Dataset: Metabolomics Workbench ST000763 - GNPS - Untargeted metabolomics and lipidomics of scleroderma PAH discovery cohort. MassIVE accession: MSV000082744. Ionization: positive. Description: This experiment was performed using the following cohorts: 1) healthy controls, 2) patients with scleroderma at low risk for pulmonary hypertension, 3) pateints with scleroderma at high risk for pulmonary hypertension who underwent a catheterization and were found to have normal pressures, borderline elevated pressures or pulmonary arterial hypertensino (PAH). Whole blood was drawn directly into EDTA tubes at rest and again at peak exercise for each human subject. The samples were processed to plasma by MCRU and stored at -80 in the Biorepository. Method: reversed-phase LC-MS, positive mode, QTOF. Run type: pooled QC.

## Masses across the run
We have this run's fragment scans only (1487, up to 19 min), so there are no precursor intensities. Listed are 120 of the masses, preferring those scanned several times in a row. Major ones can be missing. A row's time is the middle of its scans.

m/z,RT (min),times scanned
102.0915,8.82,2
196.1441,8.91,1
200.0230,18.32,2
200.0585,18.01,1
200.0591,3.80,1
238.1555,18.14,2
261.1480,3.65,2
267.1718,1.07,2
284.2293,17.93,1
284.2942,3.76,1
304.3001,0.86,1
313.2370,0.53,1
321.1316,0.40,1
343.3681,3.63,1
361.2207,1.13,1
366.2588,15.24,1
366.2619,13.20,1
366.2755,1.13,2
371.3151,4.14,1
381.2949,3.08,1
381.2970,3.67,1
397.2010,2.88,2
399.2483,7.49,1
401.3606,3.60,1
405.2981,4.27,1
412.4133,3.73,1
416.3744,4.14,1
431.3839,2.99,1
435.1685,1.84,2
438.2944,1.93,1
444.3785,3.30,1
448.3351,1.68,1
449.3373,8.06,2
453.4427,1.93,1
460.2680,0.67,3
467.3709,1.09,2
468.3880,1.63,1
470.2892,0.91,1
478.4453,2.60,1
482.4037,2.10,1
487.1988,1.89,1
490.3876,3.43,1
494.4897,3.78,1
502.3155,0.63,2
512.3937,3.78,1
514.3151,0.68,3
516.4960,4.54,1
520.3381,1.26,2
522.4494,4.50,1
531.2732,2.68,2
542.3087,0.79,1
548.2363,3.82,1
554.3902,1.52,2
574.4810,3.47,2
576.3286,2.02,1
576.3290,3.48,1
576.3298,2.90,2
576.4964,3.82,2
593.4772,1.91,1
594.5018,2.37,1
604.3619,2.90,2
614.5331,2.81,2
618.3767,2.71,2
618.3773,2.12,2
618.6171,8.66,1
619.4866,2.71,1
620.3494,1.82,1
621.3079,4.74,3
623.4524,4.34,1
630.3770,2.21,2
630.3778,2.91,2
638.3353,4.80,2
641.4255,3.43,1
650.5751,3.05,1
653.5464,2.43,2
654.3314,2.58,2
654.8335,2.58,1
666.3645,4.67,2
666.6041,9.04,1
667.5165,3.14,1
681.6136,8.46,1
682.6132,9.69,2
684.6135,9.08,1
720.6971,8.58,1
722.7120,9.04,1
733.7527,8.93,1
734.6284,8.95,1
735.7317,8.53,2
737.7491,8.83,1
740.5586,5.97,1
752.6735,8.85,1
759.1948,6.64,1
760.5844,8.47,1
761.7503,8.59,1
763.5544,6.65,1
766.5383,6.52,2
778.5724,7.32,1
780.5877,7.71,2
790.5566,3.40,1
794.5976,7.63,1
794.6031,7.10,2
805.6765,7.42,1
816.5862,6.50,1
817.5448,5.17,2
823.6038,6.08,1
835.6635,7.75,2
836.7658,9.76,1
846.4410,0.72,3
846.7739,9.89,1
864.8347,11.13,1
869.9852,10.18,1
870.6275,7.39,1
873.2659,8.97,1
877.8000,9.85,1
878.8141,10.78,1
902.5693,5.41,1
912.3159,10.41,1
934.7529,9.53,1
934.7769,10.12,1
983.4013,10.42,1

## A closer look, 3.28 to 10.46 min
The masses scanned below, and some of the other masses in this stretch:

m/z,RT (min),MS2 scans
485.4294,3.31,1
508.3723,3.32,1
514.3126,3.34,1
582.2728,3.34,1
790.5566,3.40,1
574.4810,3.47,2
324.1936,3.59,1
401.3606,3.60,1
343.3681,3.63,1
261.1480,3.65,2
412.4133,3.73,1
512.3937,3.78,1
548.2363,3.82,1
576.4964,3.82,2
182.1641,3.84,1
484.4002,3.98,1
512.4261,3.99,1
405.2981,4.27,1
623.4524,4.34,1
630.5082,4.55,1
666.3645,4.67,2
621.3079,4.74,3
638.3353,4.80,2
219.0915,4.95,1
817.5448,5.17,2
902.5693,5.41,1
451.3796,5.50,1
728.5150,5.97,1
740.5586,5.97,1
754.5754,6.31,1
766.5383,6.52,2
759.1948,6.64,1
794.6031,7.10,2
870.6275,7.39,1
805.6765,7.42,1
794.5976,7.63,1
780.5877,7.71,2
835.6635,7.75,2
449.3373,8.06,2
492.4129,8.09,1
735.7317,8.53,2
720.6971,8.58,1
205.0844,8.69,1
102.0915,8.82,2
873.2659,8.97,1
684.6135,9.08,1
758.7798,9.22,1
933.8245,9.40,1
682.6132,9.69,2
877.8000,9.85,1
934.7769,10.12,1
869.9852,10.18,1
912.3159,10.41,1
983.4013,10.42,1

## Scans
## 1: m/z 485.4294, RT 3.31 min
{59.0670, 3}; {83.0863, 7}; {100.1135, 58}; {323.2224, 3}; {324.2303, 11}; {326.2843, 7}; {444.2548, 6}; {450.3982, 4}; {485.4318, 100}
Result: Ion formula probably C28H57N2O4+. This scan alone may not settle the call.

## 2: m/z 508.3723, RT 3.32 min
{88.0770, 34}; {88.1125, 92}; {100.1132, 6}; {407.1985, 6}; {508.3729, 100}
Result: By mass alone: 100.1132 C6H14N+, 88.1125 C5H14N+. No formula scored well. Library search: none.

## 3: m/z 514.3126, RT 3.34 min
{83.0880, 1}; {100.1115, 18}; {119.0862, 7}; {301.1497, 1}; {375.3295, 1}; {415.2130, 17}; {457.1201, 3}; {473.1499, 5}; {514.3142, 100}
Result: By mass alone: 119.0862 C9H11+, 100.1115 C6H14N+. No formula scored well. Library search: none.

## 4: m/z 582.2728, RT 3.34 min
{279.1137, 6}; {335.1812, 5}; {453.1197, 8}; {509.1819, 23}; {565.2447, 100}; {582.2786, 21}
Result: Ion formula probably C29H46NO7P2+.

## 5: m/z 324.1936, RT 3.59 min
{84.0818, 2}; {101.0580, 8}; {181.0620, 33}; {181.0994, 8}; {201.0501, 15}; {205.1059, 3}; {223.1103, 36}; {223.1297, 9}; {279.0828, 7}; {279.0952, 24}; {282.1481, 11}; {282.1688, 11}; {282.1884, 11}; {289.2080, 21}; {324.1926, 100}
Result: Neutral losses: C3H6 to 282.1481. By mass alone: 84.0818 C5H10N+. No formula scored well. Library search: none.

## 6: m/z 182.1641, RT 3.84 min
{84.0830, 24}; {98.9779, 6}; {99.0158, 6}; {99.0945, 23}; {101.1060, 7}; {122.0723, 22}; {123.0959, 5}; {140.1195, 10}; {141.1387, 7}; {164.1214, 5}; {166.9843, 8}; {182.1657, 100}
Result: Ion formula probably C10H20N3+. This scan alone may not settle the call.

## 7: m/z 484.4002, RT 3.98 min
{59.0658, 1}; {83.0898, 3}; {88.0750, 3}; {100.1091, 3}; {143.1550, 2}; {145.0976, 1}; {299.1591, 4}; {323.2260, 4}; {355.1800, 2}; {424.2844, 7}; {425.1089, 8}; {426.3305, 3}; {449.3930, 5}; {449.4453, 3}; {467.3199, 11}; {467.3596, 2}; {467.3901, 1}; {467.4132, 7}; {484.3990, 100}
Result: By mass alone: 143.1550 C8H19N2+, 88.0750 C4H10NO+. No formula scored well. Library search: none.

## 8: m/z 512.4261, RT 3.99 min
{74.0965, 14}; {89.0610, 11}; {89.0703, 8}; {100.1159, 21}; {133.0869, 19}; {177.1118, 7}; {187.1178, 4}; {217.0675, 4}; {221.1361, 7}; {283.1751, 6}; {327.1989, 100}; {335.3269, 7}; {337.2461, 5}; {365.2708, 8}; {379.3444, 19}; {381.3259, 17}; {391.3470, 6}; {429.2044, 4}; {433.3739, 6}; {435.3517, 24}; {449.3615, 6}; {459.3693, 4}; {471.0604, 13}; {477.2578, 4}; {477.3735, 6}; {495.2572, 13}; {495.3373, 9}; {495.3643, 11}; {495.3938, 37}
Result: By mass alone: 133.0869 C6H13O3+, 89.0703 C3H9N2O+, 74.0965 C4H12N+. No formula scored well. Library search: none.

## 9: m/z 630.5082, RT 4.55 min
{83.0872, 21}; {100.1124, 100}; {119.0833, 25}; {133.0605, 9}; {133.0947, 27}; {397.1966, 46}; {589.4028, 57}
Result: Ion formula probably C39H68NO5+.

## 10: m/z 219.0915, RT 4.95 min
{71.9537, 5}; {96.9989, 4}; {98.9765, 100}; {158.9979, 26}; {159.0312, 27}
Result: Likely metal adduct ion.

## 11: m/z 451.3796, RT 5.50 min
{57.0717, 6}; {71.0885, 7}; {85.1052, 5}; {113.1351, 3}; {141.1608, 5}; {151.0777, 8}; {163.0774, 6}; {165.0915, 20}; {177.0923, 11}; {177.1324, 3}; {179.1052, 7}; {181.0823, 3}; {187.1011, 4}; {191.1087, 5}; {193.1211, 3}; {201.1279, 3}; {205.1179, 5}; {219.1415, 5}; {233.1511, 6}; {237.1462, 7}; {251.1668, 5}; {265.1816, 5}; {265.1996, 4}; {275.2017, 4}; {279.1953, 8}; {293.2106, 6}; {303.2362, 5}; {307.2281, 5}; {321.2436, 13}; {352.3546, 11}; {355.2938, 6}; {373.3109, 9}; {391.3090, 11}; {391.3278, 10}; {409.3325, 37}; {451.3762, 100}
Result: Neutral losses: C3H6 to 409.3325. Formula candidates: C28H51O4+ 0.20. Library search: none.

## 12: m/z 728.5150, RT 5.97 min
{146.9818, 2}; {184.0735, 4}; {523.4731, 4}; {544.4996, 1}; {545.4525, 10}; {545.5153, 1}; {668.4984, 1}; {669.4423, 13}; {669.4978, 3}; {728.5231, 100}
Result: Ion formula probably C38H76NNaO8P+. Likely class: Glycerophospholipids.
Peak assignments:
- 146.9818 C2H5NaO4P+
- 545.4525 C33H62NaO4+
- 545.5153 C33H69O5+
- 668.4984 C36H72NNaO6P+ (loss of C2H4O2)
- 728.5231 C38H76NNaO8P+ precursor

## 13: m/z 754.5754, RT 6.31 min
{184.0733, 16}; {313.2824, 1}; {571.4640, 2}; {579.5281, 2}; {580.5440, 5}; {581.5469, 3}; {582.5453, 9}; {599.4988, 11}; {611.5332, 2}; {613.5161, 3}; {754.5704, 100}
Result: Ion formula probably C43H81NO7P+.
Peak assignments:
- 184.0733 C5H15NO4P+
- 580.5440 C40H70NO+
- 582.5453 C36H72NO4+
- 613.5161 C40H69O4+
- 754.5704 C43H81NO7P+ precursor

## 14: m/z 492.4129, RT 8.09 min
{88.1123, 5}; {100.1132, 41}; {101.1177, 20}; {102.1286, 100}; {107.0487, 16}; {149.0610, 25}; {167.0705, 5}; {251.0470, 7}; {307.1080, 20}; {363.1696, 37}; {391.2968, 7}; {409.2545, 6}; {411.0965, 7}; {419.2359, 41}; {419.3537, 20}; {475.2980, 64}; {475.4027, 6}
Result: By mass alone: 102.1286 C6H16N+, 88.1123 C5H14N+. No formula scored well. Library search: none.

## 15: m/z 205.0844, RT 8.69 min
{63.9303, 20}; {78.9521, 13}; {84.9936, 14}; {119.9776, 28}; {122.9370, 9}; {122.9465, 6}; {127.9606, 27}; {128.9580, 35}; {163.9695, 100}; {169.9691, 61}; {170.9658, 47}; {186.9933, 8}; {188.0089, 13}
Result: Likely inorganic or metal-containing ion.

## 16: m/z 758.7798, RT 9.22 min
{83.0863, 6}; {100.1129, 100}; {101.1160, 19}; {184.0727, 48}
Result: By mass alone: 100.1129 C6H14N+, 83.0863 C6H11+. No formula scored well. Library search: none.

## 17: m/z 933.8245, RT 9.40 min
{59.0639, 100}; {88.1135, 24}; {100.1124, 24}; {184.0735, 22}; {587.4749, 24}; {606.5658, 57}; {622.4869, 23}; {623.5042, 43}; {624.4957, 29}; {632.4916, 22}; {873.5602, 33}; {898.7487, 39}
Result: Ion formula probably C57H109N2O7+. This ion alone may not settle the call.

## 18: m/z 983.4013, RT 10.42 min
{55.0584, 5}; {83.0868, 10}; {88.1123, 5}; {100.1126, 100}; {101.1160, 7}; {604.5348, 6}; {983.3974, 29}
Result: By mass alone: 100.1126 C6H14N+, 88.1123 C5H14N+. No formula scored well. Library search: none.

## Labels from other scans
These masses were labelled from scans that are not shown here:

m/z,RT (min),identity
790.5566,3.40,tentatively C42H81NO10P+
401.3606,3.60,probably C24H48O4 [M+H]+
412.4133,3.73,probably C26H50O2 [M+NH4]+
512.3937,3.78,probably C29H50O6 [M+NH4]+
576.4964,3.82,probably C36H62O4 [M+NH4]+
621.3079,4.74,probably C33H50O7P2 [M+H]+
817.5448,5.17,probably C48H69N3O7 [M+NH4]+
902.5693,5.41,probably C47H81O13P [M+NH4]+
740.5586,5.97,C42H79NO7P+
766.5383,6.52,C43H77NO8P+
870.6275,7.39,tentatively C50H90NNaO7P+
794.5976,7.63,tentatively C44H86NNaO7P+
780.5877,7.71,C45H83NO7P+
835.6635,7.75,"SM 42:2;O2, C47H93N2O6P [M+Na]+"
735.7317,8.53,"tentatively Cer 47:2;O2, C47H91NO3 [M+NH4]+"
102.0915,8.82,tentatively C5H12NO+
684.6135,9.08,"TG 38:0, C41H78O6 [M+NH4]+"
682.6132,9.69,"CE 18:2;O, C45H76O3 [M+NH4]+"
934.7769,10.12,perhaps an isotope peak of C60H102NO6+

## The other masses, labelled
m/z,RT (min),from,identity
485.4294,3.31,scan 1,tentatively C28H57N2O4+
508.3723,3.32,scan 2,no label
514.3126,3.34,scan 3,no label
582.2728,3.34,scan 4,tentatively C29H46NO7P2+
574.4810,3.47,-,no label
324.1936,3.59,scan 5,no label
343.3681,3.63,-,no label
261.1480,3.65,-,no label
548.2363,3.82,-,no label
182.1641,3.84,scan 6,tentatively C10H20N3+
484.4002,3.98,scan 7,no label
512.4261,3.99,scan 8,no label
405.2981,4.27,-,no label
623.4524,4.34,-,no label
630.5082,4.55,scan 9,tentatively C39H68NO5+
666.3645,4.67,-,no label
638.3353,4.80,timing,probably [M+NH4]+ of the molecule that gives 621.3079 (C33H50O7P2)
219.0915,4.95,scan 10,probably a metal adduct ion
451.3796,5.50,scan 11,no label
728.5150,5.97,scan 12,tentatively C38H76NNaO8P+
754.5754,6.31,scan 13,tentatively C43H81NO7P+
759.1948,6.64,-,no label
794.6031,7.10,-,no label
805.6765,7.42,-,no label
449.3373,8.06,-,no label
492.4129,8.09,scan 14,no label
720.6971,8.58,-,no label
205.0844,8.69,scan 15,probably an inorganic or metal-containing ion
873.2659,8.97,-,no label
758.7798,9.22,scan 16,no label
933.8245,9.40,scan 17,tentatively C57H109N2O7+
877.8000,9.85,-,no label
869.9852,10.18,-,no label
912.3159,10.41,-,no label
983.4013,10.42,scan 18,no label

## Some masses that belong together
- At 4.74 min, 2 masses probably come from one molecule, C33H50O7P2: 621.3079 [M+H]+ and 638.3353 [M+NH4]+.